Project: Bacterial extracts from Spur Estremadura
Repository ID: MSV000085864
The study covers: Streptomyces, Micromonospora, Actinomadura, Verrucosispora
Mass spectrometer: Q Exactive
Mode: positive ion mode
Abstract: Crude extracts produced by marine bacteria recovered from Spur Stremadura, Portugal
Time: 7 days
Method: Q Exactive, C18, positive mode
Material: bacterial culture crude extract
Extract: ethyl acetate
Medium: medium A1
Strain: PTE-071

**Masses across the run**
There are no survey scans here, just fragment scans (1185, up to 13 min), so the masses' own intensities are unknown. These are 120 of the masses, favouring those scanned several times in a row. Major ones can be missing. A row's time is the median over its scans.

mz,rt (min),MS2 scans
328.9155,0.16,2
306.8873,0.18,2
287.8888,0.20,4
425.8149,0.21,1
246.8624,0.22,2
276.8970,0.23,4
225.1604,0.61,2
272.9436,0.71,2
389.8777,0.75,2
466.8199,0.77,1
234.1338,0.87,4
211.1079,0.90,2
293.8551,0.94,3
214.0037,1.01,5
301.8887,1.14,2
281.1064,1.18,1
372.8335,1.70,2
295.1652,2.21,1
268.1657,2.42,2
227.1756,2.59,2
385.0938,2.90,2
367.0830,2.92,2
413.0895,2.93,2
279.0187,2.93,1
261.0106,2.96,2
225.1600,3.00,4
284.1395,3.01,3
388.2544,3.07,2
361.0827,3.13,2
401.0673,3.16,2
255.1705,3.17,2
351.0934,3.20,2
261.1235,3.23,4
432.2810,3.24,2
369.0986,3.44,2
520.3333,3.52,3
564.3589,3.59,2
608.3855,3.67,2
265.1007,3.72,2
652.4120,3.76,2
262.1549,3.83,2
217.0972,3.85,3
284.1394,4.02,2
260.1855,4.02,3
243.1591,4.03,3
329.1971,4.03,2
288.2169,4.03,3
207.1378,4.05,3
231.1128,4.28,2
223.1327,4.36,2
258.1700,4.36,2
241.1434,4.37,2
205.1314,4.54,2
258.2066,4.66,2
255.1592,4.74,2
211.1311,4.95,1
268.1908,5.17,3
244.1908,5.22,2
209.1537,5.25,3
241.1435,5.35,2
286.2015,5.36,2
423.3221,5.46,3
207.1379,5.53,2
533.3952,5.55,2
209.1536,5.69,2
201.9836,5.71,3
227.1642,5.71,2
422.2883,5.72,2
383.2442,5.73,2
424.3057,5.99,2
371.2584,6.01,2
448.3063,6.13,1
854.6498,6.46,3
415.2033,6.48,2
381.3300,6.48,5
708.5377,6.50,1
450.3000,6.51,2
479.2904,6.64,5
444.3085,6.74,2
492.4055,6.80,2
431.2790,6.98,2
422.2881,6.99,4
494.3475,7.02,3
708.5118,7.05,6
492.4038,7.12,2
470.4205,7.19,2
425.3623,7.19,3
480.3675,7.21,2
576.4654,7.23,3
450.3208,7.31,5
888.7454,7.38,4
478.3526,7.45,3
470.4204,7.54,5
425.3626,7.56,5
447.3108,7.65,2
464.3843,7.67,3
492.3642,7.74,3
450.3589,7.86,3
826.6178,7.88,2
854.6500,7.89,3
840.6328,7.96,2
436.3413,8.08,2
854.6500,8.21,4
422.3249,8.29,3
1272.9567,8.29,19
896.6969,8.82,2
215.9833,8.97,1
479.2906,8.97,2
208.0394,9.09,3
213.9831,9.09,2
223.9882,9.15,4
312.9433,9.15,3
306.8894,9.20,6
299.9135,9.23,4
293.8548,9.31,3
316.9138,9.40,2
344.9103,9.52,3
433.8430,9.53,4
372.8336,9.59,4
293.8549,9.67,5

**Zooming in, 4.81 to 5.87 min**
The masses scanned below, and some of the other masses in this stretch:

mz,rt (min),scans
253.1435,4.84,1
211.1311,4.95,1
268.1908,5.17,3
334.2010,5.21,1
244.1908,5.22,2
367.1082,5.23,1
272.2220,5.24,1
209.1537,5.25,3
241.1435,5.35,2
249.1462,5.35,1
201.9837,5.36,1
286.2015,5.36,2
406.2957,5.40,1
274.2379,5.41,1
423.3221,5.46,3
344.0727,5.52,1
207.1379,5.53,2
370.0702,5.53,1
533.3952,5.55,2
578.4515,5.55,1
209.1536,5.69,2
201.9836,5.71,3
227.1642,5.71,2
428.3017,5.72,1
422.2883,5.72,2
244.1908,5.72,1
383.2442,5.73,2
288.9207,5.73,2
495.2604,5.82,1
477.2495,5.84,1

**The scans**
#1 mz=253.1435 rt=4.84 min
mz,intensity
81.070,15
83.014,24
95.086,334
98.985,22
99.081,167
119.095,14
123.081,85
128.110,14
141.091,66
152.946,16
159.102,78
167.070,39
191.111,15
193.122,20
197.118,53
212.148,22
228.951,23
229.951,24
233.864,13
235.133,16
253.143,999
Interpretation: Ion C14H21O4+, likely [M+H]+ of C14H20O4; structure open. (p = 0.88).
Peaks:
  253.143 precursor
  235.133 C14H19O3+ (loss of H2O)
  197.118 C11H17O3+ (loss of C3H4O)
  193.122 C12H17O2+ (loss of C2H4O2)
  167.070 C9H11O3+ (loss of C5H10O)
  159.102 C8H15O3+ (loss of C6H6O)
  141.091 C8H13O2+
  123.081 C8H11O+
  99.081 C6H11O+
  95.086 C7H11+
  83.014 C4H3O2+
  81.070 C6H9+

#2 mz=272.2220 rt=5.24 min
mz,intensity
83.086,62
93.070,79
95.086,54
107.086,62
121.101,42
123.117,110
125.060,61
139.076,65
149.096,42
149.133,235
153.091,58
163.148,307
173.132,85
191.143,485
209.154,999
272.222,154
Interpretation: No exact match. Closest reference: 2-(6-hydroxy-6-methyloctyl)-2H-furan-5-one, CCC(C)(O)CCCCCC1C=CC(=O)O1 ([M+NH4]+ 244.1907), shifted by +28.0313 (+C2H4). Formula C15H26O3, [M+NH4]+. The link is tentative.
Peaks:
  272.222 precursor
  209.154 C13H21O2+
  191.143 C13H19O+
  173.132 C13H17+
  163.148 C12H19+
  149.133 C11H17+
  149.096 C10H13O+
  139.076 C8H11O2+
  125.060 C7H9O2+
  123.117 C9H15+
  121.101 C9H13+
  107.086 C8H11+
  95.086 C7H11+
  93.070 C7H9+
  83.086 C6H11+

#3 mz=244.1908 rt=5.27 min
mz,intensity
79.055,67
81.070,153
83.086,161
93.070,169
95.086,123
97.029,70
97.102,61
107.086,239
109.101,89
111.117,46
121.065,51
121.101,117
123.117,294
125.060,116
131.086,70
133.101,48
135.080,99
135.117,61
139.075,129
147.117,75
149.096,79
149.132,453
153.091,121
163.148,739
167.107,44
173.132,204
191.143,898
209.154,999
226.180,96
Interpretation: Ion C13H26NO3+, likely [M+NH4]+ of C13H22O3; structure open. (p = 0.98).
Peaks:
  226.180 C13H24NO2+ (loss of H2O)
  209.154 C13H21O2+ (loss of H2O + NH3)
  191.143 C13H19O+ (loss of 2 H2O + NH3)
  173.132 C13H17+
  167.107 C10H15O2+
  163.148 C12H19+
  149.132 C11H17+
  149.096 C10H13O+
  147.117 C11H15+
  135.117 C10H15+
  133.101 C10H13+
  131.086 C10H11+
  125.060 C7H9O2+
  123.117 C9H15+
  121.101 C9H13+
  121.065 C8H9O+
  111.117 C8H15+
  109.101 C8H13+
  107.086 C8H11+
  97.102 C7H13+
  97.029 C5H5O2+
  95.086 C7H11+
  93.070 C7H9+
  83.086 C6H11+
  81.070 C6H9+
  79.055 C6H7+

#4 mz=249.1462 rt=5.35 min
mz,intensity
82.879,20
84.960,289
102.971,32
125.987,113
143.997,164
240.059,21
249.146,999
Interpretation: Ion formula C13H22NaO3+; adduct and structure open. Another ion of the same compound would help confirm this.

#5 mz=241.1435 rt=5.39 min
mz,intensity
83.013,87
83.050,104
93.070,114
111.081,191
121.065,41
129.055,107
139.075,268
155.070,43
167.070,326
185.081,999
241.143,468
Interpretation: Ion formula C13H21O4+; adduct and structure open. (p = 1.00).
Peaks:
  241.143 precursor
  185.081 C9H13O4+ (loss of C4H8)
  167.070 C9H11O3+ (loss of C4H10O)
  155.070 C8H11O3+ (loss of C5H10O)
  139.075 C8H11O2+
  129.055 C6H9O3+
  121.065 C8H9O+
  111.081 C7H11O+
  93.070 C7H9+
  83.050 C5H7O+
  83.013 C4H3O2+

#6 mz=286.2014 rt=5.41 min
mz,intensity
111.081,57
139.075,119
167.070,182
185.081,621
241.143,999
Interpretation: Ion formula C15H28NO4+; adduct and structure open. (p = 1.00).
Peaks:
  241.143 C13H21O4+ (loss of C2H7N)
  185.081 C9H13O4+
  139.075 C8H11O2+
  111.081 C7H11O+

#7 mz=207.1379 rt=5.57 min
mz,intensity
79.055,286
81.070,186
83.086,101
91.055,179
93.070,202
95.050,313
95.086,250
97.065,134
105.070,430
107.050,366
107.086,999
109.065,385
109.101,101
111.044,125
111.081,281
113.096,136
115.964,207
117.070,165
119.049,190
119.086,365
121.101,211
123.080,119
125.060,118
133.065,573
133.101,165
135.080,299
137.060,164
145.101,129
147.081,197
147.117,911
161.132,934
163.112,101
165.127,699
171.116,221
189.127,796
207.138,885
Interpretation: Ion formula C13H19O2+; adduct and structure open. (p = 1.00).
Peaks:
  207.138 precursor
  189.127 C13H17O+ (loss of H2O)
  171.116 C13H15+ (loss of 2 H2O)
  165.127 C11H17O+ (loss of C2H2O)
  163.112 C11H15O+ (loss of C2H4O)
  161.132 C12H17+ (loss of CH2O2)
  147.117 C11H15+ (loss of C2H4O2)
  147.081 C10H11O+ (loss of C3H8O)
  145.101 C11H13+ (loss of C2H6O2)
  137.060 C8H9O2+ (loss of C5H10)
  135.080 C9H11O+ (loss of C4H8O)
  133.101 C10H13+ (loss of C3H6O2)
  133.065 C9H9O+ (loss of C4H10O)
  125.060 C7H9O2+ (loss of C6H10)
  123.080 C8H11O+ (loss of C5H8O)
  121.101 C9H13+ (loss of C4H6O2)
  119.086 C9H11+ (loss of C4H8O2)
  119.049 C8H7O+ (loss of C5H12O)
  117.070 C9H9+ (loss of C4H10O2)
  113.096 C7H13O+ (loss of C6H6O)
  111.081 C7H11O+ (loss of C6H8O)
  111.044 C6H7O2+ (loss of C7H12)
  109.101 C8H13+ (loss of C5H6O2)
  109.065 C7H9O+ (loss of C6H10O)
  107.086 C8H11+
  107.050 C7H7O+
  105.070 C8H9+
  97.065 C6H9O+
  95.086 C7H11+
  95.050 C6H7O+
  93.070 C7H9+
  91.055 C7H7+
  83.086 C6H11+
  81.070 C6H9+
  79.055 C6H7+

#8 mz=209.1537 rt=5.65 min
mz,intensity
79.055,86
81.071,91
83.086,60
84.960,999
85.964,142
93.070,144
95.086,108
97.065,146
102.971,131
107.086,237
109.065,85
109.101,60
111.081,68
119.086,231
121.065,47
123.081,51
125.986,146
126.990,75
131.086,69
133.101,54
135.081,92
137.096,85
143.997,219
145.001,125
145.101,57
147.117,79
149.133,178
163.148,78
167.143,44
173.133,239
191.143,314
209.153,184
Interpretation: Ion formula C13H21O2+; adduct and structure open.

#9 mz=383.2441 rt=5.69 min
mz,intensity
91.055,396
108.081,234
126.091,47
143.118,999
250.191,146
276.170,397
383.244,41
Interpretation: Likely 1-benzyl-3-[6-(benzylcarbamoylamino)hexyl]urea, O=C(NCCCCCCNC(=O)NCc1ccccc1)NCc1ccccc1 (C22H30N4O2, [M+H]+). (p = 0.74). Likely class: Benzene and substituted derivatives.
Peaks:
  383.244 precursor
  276.170 C15H22N3O2+ (*C(=O)NCCCCCCNC(=O)NCc1ccccc1)
  250.191 C14H24N3O+ (*NCCCCCCNC(=O)NCc1ccccc1)
  143.118 C7H15N2O+
  126.091 C7H12NO+
  108.081 C7H10N+ (*NCc1ccccc1)
  91.055 C7H7+ benzyl/tropylium
Possible structures for C22H30N4O2 [M+H]+ (probability):
  1-benzyl-3-[6-(benzylcarbamoylamino)hexyl]urea, O=C(NCCCCCCNC(=O)NCc1ccccc1)NCc1ccccc1, p=0.74
  not listed, p=0.26

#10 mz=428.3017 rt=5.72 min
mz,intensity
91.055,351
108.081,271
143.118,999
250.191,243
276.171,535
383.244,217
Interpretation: Losses from the precursor: C2H7N to 383.244. By mass alone: 108.081 C7H10N+, 91.055 C7H7+. Often a marker: 91.055 (benzyl or tropylium); isomers are possible.

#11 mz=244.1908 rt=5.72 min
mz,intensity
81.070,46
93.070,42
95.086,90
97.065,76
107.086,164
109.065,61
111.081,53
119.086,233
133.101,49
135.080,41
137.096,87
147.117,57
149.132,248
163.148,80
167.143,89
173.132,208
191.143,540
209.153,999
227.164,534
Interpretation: Ion C13H26NO3+, likely [M+NH4]+ of C13H22O3; structure open. (p = 0.96).
Peaks:
  227.164 C13H23O3+ (loss of NH3)
  209.153 C13H21O2+ (loss of H2O + NH3)
  191.143 C13H19O+ (loss of 2 H2O + NH3)
  173.132 C13H17+
  167.143 C11H19O+ (loss of C2H7NO2)
  163.148 C12H19+
  149.132 C11H17+
  147.117 C11H15+
  133.101 C10H13+
  119.086 C9H11+
  111.081 C7H11O+
  109.065 C7H9O+
  107.086 C8H11+
  97.065 C6H9O+
  95.086 C7H11+
  93.070 C7H9+
  81.070 C6H9+

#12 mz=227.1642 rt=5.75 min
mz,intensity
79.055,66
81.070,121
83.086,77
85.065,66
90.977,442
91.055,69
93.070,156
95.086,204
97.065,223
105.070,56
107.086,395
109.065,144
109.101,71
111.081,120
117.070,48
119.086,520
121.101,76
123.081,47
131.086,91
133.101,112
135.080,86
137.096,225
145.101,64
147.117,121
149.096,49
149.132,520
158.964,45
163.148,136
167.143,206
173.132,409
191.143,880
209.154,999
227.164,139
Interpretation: Appears at about the same time as scan 11, and together they fit one molecule, C13H22O3, as [M+NH4]+ there and [M+H]+ here. That would make the ion C13H23O3+.
Peaks:
  227.164 precursor
  209.154 C13H21O2+ (loss of H2O)
  191.143 C13H19O+ (loss of 2 H2O)
  173.132 C13H17+ (loss of 3 H2O)
  167.143 C11H19O+ (loss of C2H4O2)
  163.148 C12H19+ (loss of CH2O2 + H2O)
  149.132 C11H17+ (loss of C2H6O3)
  149.096 C10H13O+
  147.117 C11H15+
  145.101 C11H13+
  137.096 C9H13O+ (loss of C4H10O2)
  133.101 C10H13+
  131.086 C10H11+
  123.081 C8H11O+
  121.101 C9H13+
  119.086 C9H11+
  117.070 C9H9+
  111.081 C7H11O+
  109.101 C8H13+
  109.065 C7H9O+
  107.086 C8H11+
  105.070 C8H9+
  97.065 C6H9O+
  95.086 C7H11+
  93.070 C7H9+
  91.055 C7H7+
  85.065 C5H9O+
  83.086 C6H11+
  81.070 C6H9+
  79.055 C6H7+

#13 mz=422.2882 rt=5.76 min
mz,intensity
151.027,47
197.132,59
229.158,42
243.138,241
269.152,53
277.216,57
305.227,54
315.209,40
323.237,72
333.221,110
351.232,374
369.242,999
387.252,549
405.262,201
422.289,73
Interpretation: [M+NH4]+ of C24H36O5; a weak lead is 3a-7,12-diketo-cholanic-acid, CC(CCC(=O)O)C1CCC2C3C(=O)CC4CC(O)CCC4(C)C3CC(=O)C12C or something close to it. (p = 0.69). Likely class: Steroids and steroid derivatives.
Peaks:
  422.289 precursor
  387.252 C24H35O4+ (loss of H2O + NH3)
  369.242 C24H33O3+ (loss of 2 H2O + NH3)
  351.232 C24H31O2+
  333.221 C24H29O+
  323.237 C23H31O+
  305.227 C23H29+
  277.216 C18H29O2+
  229.158 C16H21O+
  197.132 C15H17+
Possible structures for C24H36O5 [M+NH4]+ (probability):
  3a-7,12-diketo-cholanic-acid, CC(CCC(=O)O)C1CCC2C3C(=O)CC4CC(O)CCC4(C)C3CC(=O)C12C, p=0.46
  not listed, p=0.54

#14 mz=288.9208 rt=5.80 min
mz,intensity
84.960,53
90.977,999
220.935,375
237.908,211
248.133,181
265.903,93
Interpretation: Likely inorganic or metal-containing ion. (p = 0.80)

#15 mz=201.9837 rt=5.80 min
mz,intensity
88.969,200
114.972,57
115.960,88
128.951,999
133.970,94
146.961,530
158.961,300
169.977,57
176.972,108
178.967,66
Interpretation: Likely inorganic or metal-containing ion. (p = 0.80)

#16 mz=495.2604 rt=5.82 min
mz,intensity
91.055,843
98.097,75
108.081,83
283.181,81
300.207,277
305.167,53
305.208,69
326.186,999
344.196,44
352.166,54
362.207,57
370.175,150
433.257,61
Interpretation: Ion C27H35N4O5+, likely [M+H]+ of C27H34N4O5; structure open. (p = 0.74).
Peaks:
  370.175 C20H24N3O4+
  362.207 C19H28N3O4+
  352.166 C20H22N3O3+
  344.196 C19H26N3O3+
  326.186 C19H24N3O2+
  300.207 C18H26N3O+
  283.181 C18H23N2O+
  108.081 C7H10N+
  98.097 C6H12N+
  91.055 C7H7+

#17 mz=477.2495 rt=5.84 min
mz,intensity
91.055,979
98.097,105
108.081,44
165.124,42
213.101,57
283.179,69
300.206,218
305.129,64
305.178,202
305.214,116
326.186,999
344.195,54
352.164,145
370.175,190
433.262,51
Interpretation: Appears at about the same time as scan 16, and the two masses fit one molecule, C27H34N4O5, as [M+H]+ there and [M+H-H2O]+ here. So this ion is probably C27H33N4O4+.
Peaks:
  433.262 C26H33N4O2+ (loss of CO2)
  370.175 C20H24N3O4+
  326.186 C19H24N3O2+
  305.214 C22H27N+•
  305.129 C19H17N2O2+
  165.124 C6H17N2O3+
  108.081 C7H10N+
  98.097 C6H12N+
  91.055 C7H7+

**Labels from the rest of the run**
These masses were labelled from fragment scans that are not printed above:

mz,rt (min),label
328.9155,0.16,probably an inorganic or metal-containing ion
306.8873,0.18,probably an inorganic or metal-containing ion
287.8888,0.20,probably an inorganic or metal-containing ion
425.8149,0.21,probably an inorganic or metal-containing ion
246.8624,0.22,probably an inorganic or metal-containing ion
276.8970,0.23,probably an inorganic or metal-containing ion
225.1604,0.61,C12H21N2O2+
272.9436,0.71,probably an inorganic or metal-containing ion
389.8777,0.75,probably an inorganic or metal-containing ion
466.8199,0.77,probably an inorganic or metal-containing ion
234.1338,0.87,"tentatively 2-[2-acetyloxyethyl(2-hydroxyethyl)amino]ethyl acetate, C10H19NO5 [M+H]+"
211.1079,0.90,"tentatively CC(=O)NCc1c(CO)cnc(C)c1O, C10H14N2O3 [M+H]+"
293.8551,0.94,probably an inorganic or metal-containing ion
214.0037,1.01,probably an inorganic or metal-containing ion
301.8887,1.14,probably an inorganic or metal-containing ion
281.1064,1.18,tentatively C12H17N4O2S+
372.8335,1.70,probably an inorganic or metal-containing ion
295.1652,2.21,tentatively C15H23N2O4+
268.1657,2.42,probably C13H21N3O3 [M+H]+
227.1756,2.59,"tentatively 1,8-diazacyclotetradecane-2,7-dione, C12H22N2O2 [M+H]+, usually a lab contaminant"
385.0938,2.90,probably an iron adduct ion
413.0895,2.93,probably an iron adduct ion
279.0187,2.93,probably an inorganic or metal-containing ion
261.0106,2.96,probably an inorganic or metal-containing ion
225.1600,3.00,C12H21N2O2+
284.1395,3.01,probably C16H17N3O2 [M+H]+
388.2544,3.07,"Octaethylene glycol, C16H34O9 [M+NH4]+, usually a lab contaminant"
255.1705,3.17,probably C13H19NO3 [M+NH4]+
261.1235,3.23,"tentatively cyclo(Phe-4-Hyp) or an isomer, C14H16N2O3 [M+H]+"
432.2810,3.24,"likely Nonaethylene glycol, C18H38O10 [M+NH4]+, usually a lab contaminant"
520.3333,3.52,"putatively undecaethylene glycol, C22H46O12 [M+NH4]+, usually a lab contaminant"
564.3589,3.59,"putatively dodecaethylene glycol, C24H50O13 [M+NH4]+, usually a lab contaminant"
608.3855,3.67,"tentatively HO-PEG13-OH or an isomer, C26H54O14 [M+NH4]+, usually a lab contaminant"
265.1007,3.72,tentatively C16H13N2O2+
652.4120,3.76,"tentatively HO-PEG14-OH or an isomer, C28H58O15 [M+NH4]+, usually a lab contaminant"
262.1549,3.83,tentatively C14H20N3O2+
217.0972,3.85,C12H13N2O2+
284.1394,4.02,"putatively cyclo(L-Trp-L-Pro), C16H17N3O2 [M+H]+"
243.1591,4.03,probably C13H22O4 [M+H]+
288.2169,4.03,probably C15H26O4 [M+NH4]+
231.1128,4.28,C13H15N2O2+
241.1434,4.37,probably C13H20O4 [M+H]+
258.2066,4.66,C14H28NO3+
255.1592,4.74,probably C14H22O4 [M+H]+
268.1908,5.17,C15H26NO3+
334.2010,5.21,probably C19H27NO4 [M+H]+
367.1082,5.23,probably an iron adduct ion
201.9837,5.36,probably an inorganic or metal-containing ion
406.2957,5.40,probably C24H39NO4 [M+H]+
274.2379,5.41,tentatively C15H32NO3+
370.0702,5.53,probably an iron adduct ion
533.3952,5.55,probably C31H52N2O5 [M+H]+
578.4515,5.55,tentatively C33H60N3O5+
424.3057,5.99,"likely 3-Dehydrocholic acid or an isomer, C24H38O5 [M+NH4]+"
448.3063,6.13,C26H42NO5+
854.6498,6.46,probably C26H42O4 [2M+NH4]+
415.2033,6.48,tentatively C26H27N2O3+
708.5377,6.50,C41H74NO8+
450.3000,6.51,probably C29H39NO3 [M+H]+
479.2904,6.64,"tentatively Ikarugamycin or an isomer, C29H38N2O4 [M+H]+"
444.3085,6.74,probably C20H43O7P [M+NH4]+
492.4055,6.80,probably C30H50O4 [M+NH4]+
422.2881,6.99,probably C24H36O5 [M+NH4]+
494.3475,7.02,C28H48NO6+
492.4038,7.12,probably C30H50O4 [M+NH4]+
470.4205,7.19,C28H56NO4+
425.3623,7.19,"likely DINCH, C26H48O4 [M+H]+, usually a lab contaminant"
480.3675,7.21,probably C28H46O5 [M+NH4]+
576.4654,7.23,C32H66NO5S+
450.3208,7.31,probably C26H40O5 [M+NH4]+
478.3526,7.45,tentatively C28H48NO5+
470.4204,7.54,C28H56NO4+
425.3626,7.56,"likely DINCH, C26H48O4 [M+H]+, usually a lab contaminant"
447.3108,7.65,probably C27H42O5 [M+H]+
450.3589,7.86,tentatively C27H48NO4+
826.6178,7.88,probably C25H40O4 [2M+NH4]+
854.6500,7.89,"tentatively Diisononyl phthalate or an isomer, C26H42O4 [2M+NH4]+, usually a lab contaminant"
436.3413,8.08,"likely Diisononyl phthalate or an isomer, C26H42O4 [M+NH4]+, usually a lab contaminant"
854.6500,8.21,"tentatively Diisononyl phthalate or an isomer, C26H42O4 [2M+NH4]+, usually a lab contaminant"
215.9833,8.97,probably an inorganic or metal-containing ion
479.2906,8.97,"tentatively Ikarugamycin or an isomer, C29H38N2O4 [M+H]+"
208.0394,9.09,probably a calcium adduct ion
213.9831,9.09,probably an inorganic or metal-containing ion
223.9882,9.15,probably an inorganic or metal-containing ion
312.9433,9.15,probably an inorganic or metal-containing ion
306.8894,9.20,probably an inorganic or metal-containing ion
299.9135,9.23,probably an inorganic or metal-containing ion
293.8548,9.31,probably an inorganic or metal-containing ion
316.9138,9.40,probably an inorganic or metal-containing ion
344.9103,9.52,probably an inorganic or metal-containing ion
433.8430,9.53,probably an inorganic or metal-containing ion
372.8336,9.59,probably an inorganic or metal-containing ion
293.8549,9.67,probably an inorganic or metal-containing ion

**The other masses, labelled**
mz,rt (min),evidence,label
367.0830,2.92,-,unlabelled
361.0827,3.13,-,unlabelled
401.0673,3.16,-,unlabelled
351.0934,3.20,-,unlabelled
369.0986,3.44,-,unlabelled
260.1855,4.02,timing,probably [M+NH4]+ of the molecule that gives 243.1591 (C13H22O4)
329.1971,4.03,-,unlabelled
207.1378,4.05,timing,probably [M+H-2H2O]+ of the molecule that gives 243.1591 (C13H22O4)
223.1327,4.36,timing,probably [M+H-H2O]+ of the molecule that gives 241.1434 (C13H20O4)
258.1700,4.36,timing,probably [M+NH4]+ of the molecule that gives 241.1434 (C13H20O4)
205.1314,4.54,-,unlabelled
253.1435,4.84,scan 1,probably C14H20O4 [M+H]+
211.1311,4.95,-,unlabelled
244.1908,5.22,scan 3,probably C13H22O3 [M+NH4]+
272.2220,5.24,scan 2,probably C15H26O3 [M+NH4]+
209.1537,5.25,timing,probably [M+H-H2O]+ of the molecule that gives 244.1908 (C13H22O3)
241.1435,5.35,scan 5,C13H21O4+
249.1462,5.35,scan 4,probably C13H22NaO3+
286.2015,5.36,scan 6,C15H28NO4+
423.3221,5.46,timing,probably [M+NH4]+ of the molecule that gives 406.2957 (C24H39NO4)
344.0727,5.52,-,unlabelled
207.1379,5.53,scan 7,C13H19O2+
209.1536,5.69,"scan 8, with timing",probably [M+H-H2O]+ of the molecule that gives 244.1908 (C13H22O3)
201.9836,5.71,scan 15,probably an inorganic or metal-containing ion
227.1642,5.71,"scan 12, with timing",probably [M+H]+ of the molecule that gives 244.1908 (C13H22O3)
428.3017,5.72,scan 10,unlabelled
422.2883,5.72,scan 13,"tentatively 3a-7,12-diketo-cholanic-acid or an isomer, C24H36O5 [M+NH4]+"
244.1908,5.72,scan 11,probably C13H22O3 [M+NH4]+
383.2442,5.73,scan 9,"likely 1-benzyl-3-[6-(benzylcarbamoylamino)hexyl]urea, C22H30N4O2 [M+H]+, usually a lab contaminant"
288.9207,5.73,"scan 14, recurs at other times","probably an inorganic or metal-containing ion (perhaps background, or a peak's tail)"
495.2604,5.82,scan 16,probably C27H34N4O5 [M+H]+
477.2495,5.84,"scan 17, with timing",probably [M+H-H2O]+ of the molecule that gives 495.2604 (C27H34N4O5)
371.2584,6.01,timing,probably [M+H-2H2O]+ of the molecule that gives 424.3057 (likely 3-Dehydrocholic acid or an isomer)
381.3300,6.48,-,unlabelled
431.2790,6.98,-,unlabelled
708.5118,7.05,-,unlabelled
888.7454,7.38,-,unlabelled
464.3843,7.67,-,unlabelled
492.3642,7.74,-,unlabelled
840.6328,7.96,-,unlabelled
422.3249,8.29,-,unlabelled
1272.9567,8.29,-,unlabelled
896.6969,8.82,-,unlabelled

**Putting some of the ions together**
- At 4.03 min, 3 masses probably come from one molecule, C13H22O4: 243.1591 [M+H]+, 260.1855 [M+NH4]+ and 207.1378 [M+H-2H2O]+.
- At 4.37 min, 3 masses probably come from one molecule, C13H20O4: 241.1434 [M+H]+, 258.1700 [M+NH4]+ and 223.1327 [M+H-H2O]+.
- At 5.22 min, 2 masses probably come from one molecule, C13H22O3: 244.1908 [M+NH4]+ and 209.1537 [M+H-H2O]+.
- At 5.40 min, 2 masses probably come from one molecule, C24H39NO4: 406.2957 [M+H]+ and 423.3221 [M+NH4]+.
- At 5.72 min, 3 masses probably come from one molecule, C13H22O3: 244.1908 [M+NH4]+, 227.1642 [M+H]+ and 209.1536 [M+H-H2O]+.
- At 5.82 min, 2 masses probably come from one molecule, C27H34N4O5: 495.2604 [M+H]+ and 477.2495 [M+H-H2O]+.
- At 5.99 min, 2 masses probably come from one molecule, likely 3-Dehydrocholic acid or an isomer (C24H38O5): 424.3057 [M+NH4]+ and 371.2584 [M+H-2H2O]+.